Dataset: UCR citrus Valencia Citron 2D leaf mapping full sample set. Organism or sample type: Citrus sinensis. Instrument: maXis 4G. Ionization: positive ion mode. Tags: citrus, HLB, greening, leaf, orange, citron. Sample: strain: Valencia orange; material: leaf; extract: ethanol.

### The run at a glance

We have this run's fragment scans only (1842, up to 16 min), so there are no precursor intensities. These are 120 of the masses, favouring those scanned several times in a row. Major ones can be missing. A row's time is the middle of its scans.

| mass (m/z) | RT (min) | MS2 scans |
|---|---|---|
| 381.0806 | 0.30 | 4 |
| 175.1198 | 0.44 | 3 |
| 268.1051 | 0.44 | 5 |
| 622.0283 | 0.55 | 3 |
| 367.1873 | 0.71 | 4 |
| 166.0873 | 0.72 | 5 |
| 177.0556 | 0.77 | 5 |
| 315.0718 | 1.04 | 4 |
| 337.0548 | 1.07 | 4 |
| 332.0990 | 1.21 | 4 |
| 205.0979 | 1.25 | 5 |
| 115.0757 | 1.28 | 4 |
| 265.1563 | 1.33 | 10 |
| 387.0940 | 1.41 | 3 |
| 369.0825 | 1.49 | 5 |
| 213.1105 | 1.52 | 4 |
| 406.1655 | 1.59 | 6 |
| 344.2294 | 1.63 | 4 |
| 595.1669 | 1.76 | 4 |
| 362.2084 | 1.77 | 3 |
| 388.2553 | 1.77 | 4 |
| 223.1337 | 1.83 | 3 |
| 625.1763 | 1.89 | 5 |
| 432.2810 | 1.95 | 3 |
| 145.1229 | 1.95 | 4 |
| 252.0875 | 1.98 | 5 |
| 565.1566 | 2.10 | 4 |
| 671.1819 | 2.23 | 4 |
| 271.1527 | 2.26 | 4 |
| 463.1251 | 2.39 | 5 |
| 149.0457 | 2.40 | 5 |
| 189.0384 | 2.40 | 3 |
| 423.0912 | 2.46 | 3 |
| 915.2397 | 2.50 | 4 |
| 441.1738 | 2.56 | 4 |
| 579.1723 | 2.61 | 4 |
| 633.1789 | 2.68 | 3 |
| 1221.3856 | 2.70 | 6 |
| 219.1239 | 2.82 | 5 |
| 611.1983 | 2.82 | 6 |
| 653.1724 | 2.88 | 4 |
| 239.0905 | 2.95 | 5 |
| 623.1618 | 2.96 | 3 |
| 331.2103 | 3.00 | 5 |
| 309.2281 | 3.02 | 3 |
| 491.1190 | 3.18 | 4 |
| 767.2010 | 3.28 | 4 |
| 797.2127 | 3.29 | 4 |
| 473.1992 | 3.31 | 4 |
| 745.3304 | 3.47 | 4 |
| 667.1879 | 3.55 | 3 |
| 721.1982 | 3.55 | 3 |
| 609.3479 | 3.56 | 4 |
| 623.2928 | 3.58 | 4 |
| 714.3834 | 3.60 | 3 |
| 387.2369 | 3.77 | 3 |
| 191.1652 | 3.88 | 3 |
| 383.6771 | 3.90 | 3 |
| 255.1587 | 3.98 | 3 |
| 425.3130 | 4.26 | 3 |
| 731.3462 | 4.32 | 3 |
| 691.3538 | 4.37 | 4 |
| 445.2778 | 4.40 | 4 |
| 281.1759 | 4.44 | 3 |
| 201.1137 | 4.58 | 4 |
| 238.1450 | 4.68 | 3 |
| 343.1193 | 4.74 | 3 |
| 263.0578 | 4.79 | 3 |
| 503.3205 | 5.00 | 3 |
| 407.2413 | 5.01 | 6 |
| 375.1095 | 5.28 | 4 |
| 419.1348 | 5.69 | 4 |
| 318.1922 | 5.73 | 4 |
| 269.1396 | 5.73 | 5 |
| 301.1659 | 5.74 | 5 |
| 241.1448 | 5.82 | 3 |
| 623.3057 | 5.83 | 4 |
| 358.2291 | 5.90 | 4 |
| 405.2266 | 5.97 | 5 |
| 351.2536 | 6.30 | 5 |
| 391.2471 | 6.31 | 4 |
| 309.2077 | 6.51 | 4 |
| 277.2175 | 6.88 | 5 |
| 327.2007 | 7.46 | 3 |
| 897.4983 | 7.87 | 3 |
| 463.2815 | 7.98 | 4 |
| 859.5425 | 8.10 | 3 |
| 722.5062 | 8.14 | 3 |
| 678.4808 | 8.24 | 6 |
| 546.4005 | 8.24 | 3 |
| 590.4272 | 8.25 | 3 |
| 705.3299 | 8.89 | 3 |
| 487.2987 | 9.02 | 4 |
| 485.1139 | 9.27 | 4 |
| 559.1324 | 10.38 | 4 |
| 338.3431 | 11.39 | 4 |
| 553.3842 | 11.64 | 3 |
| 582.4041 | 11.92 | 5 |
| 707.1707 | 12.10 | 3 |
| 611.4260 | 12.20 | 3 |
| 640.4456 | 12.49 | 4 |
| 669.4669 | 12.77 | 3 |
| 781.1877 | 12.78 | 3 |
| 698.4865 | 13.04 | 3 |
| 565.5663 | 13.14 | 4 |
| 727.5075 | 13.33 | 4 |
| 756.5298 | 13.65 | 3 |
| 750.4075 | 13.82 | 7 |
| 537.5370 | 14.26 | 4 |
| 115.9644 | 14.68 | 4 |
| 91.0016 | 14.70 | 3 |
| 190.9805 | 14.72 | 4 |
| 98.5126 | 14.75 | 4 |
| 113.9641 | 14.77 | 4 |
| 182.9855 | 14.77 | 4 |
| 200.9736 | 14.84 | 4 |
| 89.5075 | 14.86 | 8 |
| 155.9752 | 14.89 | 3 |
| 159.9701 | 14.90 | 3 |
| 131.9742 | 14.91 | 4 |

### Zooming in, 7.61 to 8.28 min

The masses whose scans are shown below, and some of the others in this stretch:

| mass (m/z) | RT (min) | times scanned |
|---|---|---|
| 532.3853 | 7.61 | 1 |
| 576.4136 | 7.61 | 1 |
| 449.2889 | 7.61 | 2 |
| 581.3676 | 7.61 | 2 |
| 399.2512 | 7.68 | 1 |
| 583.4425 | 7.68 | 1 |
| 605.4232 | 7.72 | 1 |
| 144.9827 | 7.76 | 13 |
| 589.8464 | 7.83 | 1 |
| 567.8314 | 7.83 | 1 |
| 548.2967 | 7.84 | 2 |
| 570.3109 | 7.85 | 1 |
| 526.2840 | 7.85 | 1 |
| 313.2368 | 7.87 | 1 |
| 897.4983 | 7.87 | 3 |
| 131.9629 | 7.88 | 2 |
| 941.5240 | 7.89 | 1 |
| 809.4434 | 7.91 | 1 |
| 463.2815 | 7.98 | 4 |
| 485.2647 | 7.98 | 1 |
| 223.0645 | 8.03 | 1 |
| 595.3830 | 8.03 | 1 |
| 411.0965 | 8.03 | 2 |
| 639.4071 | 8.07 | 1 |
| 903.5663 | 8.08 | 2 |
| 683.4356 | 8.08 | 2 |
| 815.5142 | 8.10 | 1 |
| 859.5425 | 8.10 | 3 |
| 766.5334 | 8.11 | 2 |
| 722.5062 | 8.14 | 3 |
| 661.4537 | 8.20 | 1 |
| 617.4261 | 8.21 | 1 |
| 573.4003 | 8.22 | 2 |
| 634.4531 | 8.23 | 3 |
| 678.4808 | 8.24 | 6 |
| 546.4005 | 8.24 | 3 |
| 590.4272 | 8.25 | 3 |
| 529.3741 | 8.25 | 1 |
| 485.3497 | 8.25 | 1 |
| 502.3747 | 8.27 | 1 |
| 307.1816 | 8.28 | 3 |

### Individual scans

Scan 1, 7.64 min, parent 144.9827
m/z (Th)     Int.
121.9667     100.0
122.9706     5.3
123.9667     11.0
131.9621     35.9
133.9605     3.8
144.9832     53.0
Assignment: Reads as inorganic or metal-containing ion.

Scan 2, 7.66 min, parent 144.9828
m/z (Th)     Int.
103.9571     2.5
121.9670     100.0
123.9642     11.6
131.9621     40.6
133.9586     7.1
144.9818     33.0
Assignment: Reads as inorganic or metal-containing ion.

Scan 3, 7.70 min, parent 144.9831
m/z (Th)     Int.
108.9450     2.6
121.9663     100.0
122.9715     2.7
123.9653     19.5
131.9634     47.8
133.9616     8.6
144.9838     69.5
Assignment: Reads as inorganic or metal-containing ion.

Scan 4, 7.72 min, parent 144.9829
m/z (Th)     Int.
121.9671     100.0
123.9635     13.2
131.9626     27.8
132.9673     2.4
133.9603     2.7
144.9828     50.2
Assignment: Reads as inorganic or metal-containing ion.

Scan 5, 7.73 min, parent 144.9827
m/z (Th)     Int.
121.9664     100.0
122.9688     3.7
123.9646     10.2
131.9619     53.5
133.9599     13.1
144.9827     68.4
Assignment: Reads as inorganic or metal-containing ion.

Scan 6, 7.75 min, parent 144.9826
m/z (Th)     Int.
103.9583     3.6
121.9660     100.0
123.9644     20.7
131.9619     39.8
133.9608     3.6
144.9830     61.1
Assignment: Reads as inorganic or metal-containing ion.

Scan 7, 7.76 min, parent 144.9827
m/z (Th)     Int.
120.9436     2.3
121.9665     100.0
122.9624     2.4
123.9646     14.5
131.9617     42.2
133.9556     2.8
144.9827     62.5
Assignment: Reads as inorganic or metal-containing ion.

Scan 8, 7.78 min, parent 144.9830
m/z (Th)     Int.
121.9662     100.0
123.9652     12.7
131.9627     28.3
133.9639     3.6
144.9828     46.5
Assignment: Reads as inorganic or metal-containing ion.

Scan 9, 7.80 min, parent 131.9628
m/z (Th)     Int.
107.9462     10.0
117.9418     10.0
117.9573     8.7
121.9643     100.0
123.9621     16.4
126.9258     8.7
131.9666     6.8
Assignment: Reads as inorganic or metal-containing ion. This scan alone may not settle the call.

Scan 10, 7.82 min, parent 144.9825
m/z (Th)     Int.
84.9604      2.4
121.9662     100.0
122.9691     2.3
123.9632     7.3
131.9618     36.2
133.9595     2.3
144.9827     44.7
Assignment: Reads as inorganic or metal-containing ion.

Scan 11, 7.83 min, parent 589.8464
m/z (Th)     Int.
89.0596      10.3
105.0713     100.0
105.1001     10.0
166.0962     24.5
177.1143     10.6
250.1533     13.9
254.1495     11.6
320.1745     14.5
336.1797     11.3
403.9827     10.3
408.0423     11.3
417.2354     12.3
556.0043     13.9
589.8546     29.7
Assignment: Unassigned.

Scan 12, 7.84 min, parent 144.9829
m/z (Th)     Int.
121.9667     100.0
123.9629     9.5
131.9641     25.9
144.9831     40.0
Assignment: Reads as inorganic or metal-containing ion.

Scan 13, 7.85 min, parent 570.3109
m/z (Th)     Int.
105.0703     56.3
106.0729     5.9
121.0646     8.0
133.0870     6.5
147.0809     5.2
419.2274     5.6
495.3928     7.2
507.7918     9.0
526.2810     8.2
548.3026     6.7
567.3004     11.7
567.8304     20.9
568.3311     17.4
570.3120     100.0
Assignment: Unknown.

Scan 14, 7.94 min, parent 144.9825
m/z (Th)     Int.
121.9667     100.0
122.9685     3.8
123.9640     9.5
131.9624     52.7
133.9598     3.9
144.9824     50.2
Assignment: Reads as inorganic or metal-containing ion.

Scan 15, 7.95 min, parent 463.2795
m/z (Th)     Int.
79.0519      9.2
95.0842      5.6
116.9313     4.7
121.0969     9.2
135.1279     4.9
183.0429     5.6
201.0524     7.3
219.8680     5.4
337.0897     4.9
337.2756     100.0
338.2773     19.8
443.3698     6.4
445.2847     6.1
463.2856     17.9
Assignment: Likely formula C23H43O7P ([M+H]+, ion C23H44O7P+). Likely class: Glycerophospholipids. This scan alone may not settle the call.
Possible structures for C23H43O7P [M+H]+ (probability): CCCCCC=CCC=CCCCCCCCC(=O)OCC(O)COP(=O)(O)OCC 45%; CCCCCC=CCC=CCCCCCCCC(=O)OCC(O)COP(=O)(OC)OC (in silico) 4%; CCCCCC=CCC=CCCCCCCCC(=O)OC(CO)COP(=O)(O)OCC (in silico) 3%; other 48%
Peak assignments: 183.0429 C5H12O5P+; 201.0524 C5H14O6P+; 337.2756 C21H37O3+; 463.2856 C23H44O7P+ (precursor)

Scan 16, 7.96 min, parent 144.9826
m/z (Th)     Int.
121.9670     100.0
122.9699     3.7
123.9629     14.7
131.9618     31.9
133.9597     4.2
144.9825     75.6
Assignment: Reads as inorganic or metal-containing ion.

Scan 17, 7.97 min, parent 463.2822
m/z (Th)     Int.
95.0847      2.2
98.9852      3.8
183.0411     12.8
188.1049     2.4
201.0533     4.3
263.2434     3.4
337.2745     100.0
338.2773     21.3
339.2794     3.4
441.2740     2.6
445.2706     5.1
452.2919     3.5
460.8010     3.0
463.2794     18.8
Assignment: Likely formula C23H43O7P ([M+H]+, ion C23H44O7P+). Likely class: Glycerophospholipids.
Possible structures for C23H43O7P [M+H]+ (probability): CCCCCC=CCC=CCCCCCCCC(=O)OCC(O)COP(=O)(O)OCC 50%; CCCCCC=CCC=CCCCCCCCC(=O)OCC(O)COP(=O)(OC)OC (in silico) 4%; CCCCCC=CCC=CCCCCCCCC(=O)OC(CO)COP(=O)(O)OCC (in silico) 3%; other 43%
Peak assignments: 183.0411 C5H12O5P+; 201.0533 C5H14O6P+; 337.2745 C21H37O3+; 445.2706 C23H42O6P+ (loss of H2O); 463.2794 C23H44O7P+ (precursor)

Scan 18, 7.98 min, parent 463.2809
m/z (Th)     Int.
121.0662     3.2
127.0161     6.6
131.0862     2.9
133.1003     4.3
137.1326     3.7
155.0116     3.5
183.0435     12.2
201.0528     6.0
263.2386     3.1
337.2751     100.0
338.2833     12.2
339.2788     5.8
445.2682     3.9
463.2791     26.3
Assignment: [M+H]+ of C23H43O7P; a weak lead is CCCCCC=CCC=CCCCCCCCC(=O)OCC(O)COP(=O)(O)OCC or something close to it. Likely class: Glycerophospholipids.
Possible structures for C23H43O7P [M+H]+ (probability): CCCCCC=CCC=CCCCCCCCC(=O)OCC(O)COP(=O)(O)OCC 41%; CCCCCC=CCC=CCCCCCCCC(=O)OC(CO)COP(=O)(O)OCC (in silico) 5%; other 54%
Peak assignments: 127.0161 C2H8O4P+; 201.0528 C5H14O6P+; 337.2751 C21H37O3+; 463.2791 C23H44O7P+ (precursor)

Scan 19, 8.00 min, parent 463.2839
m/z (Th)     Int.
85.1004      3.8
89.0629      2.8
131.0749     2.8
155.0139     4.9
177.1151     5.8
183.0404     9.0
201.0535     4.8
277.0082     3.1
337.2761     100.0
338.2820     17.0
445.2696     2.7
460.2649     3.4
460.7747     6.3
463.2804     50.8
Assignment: [M+H]+ of C23H43O7P; a weak lead is CCCCCC=CCC=CCCCCCCCC(=O)OCC(O)COP(=O)(O)OCC or something close to it. This scan alone may not settle the call.
Peak assignments: 201.0535 C5H14O6P+; 337.2761 C21H37O3+

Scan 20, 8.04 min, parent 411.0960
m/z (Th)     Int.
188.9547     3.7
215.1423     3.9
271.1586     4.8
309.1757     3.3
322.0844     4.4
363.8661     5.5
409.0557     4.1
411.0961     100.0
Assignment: Ion formula probably C22H16N2NaO5+. This scan alone may not settle the call.

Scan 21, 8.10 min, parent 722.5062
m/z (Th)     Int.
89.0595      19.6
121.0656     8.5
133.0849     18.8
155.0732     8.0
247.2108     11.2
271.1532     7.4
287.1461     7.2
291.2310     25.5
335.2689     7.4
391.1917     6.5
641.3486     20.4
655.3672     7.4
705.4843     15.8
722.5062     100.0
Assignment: The ion is C37H72NO12+. Likely class: Phenol ethers.
Peak assignments: 89.0595 C4H9O2+; 121.0656 C8H9O+; 155.0732 C11H9N+•; 271.1532 C14H23O5+; 287.1461 C21H19O+; 291.2310 C19H31O2+; 391.1917 C25H27O4+; 705.4843 C37H69O12+ (loss of NH3); 722.5062 C37H72NO12+ (precursor)

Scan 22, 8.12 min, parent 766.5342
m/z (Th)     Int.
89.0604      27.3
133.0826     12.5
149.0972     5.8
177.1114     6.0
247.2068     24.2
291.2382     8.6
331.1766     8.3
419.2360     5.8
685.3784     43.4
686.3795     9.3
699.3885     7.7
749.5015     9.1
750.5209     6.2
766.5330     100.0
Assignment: Ion formula probably C39H76NO13+.

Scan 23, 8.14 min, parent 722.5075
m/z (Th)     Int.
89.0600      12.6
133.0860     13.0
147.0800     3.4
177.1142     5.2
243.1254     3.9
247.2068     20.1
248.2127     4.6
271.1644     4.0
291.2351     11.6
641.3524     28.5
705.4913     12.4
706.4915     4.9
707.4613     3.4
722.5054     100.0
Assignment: The ion is C37H72NO12+.
Peak assignments: 89.0600 C4H9O2+; 133.0860 C6H13O3+; 147.0800 C10H11O+; 177.1142 C8H17O4+; 243.1254 C12H19O5+; 247.2068 C17H27O+; 291.2351 C19H31O2+; 722.5054 C37H72NO12+ (precursor)

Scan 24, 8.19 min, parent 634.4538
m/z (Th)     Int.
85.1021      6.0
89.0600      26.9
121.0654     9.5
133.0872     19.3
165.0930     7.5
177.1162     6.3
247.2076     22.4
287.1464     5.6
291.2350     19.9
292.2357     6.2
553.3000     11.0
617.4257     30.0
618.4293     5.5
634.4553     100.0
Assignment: The ion is C33H64NO10+. Likely class: Phenol ethers.
Peak assignments: 85.1021 C6H13+; 89.0600 C4H9O2+; 121.0654 C8H9O+; 133.0872 C6H13O3+; 177.1162 C11H15NO+•; 247.2076 C17H27O+; 287.1464 C21H19O+; 291.2350 C19H31O2+; 617.4257 C33H61O10+ (loss of NH3); 634.4553 C33H64NO10+ (precursor)

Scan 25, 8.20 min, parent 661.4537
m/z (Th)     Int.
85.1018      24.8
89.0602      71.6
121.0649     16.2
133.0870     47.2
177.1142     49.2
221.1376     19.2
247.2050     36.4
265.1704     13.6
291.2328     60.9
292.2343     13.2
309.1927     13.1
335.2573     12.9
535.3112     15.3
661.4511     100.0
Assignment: [M+H]+ of C35H64O11; a weak lead is CCCCCCCCCc1ccc(OCCOCCOCCOCCOCCOCCOCCOCCOCCOCCO)cc1 or something close to it.
Possible structures for C35H64O11 [M+H]+ (probability): CCCCCCCCCc1ccc(OCCOCCOCCOCCOCCOCCOCCOCCOCCOCCO)cc1 24%; CCCCCCCCCc1ccccc1OCCOCCOCCOCCOCCOCCOCCOCCOCCOCCO 6%; CCCCCCC(C)(C)c1ccc(OCCOCCOCCOCCOCCOCCOCCOCCOCCOCCO)cc1 4%; other 66%
Peak assignments: 85.1018 C6H13+; 89.0602 C4H9O2+; 121.0649 C8H9O+; 133.0870 C6H13O3+; 177.1142 C8H17O4+; 221.1376 C10H21O5+; 247.2050 C17H27O+; 291.2328 C19H31O2+; 309.1927 C14H29O7+; 335.2573 C21H35O3+; 535.3112 C26H47O11+; 661.4511 C35H65O11+ (precursor)

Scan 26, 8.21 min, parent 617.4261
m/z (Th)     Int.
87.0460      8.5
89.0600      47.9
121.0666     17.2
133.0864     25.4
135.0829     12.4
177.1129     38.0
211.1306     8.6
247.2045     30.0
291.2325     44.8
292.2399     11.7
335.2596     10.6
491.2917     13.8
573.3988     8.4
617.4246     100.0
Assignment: Likely Nonoxynol-9, CCCCCCCCCc1ccc(OCCOCCOCCOCCOCCOCCOCCOCCOCCO)cc1 or a close isomer (C33H60O10, [M+H]+).
Possible structures for C33H60O10 [M+H]+ (probability): Nonoxynol-9, CCCCCCCCCc1ccc(OCCOCCOCCOCCOCCOCCOCCOCCOCCO)cc1 37%; CCC(C)CC(C)(CC)c1ccc(OCCOCCOCCOCCOCCOCCOCCOCCOCCO)cc1 13%; CCC(C)CCC(CC)c1ccc(OCCOCCOCCOCCOCCOCCOCCOCCOCCO)cc1 9%; CCCCCCC(C)(C)c1ccc(OCCOCCOCCOCCOCCOCCOCCOCCOCCO)cc1 6%; other 35%
Peak assignments: 89.0600 C4H9O2+; 133.0864 C6H13O3+; 177.1129 C8H17O4+; 291.2325 C19H31O2+; 292.2399 C19H32O2+•; 335.2596 C21H35O3+; 573.3988 C31H57O9+ (loss of C2H4O); 617.4246 C33H61O10+ (precursor)

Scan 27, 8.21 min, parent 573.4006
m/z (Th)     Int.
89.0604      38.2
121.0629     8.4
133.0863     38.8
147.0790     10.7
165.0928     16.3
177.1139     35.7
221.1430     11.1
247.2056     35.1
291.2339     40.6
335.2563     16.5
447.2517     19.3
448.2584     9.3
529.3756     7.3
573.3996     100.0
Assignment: Likely formula C31H56O9 ([M+H]+, ion C31H57O9+).
Possible structures for C31H56O9 [M+H]+ (probability): CCCCCCC(C)(C)c1ccc(OCCOCCOCCOCCOCCOCCOCCOCCO)cc1 17%; CCCCCCCCCc1ccc(OCCOCCOCCOCCOCCOCCOCCOCCO)cc1 15%; other 68%
Peak assignments: 165.0928 C10H13O2+; 247.2056 C17H27O+; 291.2339 C19H31O2+; 529.3756 C29H53O8+ (loss of C2H4O); 573.3996 C31H57O9+ (precursor)

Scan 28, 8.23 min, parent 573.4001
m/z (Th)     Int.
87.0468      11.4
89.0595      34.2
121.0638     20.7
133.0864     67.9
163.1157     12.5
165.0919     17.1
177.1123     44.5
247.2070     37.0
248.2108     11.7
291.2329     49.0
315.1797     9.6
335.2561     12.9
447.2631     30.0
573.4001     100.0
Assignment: Likely formula C31H56O9 ([M+H]+, ion C31H57O9+). Likely class: Phenol ethers.
Possible structures for C31H56O9 [M+H]+ (probability): CCCCCCCCCc1ccc(OCCOCCOCCOCCOCCOCCOCCOCCO)cc1 48%; CCCCCCC(C)(C)c1ccc(OCCOCCOCCOCCOCCOCCOCCOCCO)cc1 4%; CCCCC(CCCC)c1ccc(OCCOCCOCCOCCOCCOCCOCCOCCO)cc1 3%; other 45%
Peak assignments: 165.0919 C10H13O2+; 247.2070 C17H27O+; 291.2329 C19H31O2+; 315.1797 C16H27O6+; 447.2631 C22H39O9+; 573.4001 C31H57O9+ (precursor)

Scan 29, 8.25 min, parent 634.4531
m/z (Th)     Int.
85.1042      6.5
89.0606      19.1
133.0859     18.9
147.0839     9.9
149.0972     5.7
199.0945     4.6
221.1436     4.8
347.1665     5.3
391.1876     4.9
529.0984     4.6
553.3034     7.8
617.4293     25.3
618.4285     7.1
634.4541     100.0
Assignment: Elutes with scan 26, and the two masses fit one molecule, C33H60O10, as [M+H]+ there and [M+NH4]+ here. Tentatively Nonoxynol-9, CCCCCCCCCc1ccc(OCCOCCOCCOCCOCCOCCOCCOCCOCCO)cc1 (C33H60O10, [M+NH4]+).

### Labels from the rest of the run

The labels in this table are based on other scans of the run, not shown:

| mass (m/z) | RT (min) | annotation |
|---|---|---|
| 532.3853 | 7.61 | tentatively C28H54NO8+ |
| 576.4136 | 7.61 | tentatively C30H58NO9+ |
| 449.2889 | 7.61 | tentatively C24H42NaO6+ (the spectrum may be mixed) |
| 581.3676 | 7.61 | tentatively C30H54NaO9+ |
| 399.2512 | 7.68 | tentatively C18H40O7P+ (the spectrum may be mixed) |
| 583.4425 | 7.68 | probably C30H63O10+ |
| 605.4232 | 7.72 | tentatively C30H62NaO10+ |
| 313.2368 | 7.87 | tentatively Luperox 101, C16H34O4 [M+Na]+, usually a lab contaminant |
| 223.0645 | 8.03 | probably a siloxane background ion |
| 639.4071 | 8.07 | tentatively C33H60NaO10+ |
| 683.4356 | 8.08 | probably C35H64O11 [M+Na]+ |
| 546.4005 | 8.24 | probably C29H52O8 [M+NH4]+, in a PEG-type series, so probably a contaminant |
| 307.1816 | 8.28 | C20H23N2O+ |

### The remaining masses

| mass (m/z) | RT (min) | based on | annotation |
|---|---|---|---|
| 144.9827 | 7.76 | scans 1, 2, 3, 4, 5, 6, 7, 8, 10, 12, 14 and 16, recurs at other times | probably an inorganic or metal-containing ion (perhaps background, or a peak's tail) |
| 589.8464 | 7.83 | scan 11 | no label |
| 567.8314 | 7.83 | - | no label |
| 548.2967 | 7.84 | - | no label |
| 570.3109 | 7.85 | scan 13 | no label |
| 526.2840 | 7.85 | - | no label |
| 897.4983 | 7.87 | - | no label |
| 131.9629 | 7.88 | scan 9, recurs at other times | probably an inorganic or metal-containing ion (perhaps background, or a peak's tail) |
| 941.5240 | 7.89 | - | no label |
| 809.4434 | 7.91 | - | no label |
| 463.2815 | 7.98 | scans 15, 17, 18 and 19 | tentatively CCCCCC=CCC=CCCCCCCCC(=O)OCC(O)COP(=O)(O)OCC or an isomer, C23H43O7P [M+H]+ |
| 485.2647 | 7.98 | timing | probably [M+Na]+ of the molecule that gives 463.2815 (tentatively CCCCCC=CCC=CCCCCCCCC(=O)OCC(O)COP(=O)(O)OCC or an isomer) |
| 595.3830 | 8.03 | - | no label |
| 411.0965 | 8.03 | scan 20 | tentatively C22H16N2NaO5+ |
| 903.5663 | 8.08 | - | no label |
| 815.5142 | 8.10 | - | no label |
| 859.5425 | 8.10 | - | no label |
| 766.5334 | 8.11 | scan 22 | tentatively C39H76NO13+, in a PEG-type series, so probably a contaminant |
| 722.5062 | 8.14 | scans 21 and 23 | C37H72NO12+, in a PEG-type series, so probably a contaminant |
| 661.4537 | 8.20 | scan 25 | tentatively CCCCCCCCCc1ccc(OCCOCCOCCOCCOCCOCCOCCOCCOCCOCCO)cc1 or an isomer, C35H64O11 [M+H]+, usually a lab contaminant |
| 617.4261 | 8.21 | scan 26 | likely Nonoxynol-9 or an isomer, C33H60O10 [M+H]+, usually a lab contaminant |
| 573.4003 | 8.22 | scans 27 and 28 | probably C31H56O9 [M+H]+, in a PEG-type series, so probably a contaminant |
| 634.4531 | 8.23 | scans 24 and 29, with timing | probably [M+NH4]+ of the molecule that gives 617.4261 (likely Nonoxynol-9 or an isomer), usually a lab contaminant |
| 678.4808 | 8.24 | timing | probably [M+NH4]+ of the molecule that gives 661.4537 (C35H64O11), usually a lab contaminant |
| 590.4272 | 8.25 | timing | probably [M+NH4]+ of the molecule that gives 573.4003 (C31H56O9), in a PEG-type series, so probably a contaminant |
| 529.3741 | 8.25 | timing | probably [M+H]+ of the molecule that gives 546.4005 (C29H52O8), in a PEG-type series, so probably a contaminant |
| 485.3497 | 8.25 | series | likely a PEG-type polymer or detergent, in a series with steps of C2H4O |
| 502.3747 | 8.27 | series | likely a PEG-type polymer or detergent, in a series with steps of C2H4O |

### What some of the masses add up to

- At 7.98 min, 2 masses probably come from one molecule, tentatively CCCCCC=CCC=CCCCCCCCC(=O)OCC(O)COP(=O)(O)OCC or an isomer (C23H43O7P): 463.2815 [M+H]+ and 485.2647 [M+Na]+.
- At 8.20 min, 2 masses probably come from one molecule, tentatively CCCCCCCCCc1ccc(OCCOCCOCCOCCOCCOCCOCCOCCOCCOCCO)cc1 or an isomer (C35H64O11), usually a lab contaminant: 661.4537 [M+H]+ and 678.4808 [M+NH4]+.
- At 8.21 min, 2 masses probably come from one molecule, likely Nonoxynol-9 or an isomer (C33H60O10), usually a lab contaminant: 617.4261 [M+H]+ and 634.4531 [M+NH4]+.
- At 8.22 min, 2 masses probably come from one molecule, C31H56O9, in a PEG-type series, so probably a contaminant: 573.4003 [M+H]+ and 590.4272 [M+NH4]+.
- At 8.24 min, 2 masses probably come from one molecule, C29H52O8, in a PEG-type series, so probably a contaminant: 546.4005 [M+NH4]+ and 529.3741 [M+H]+.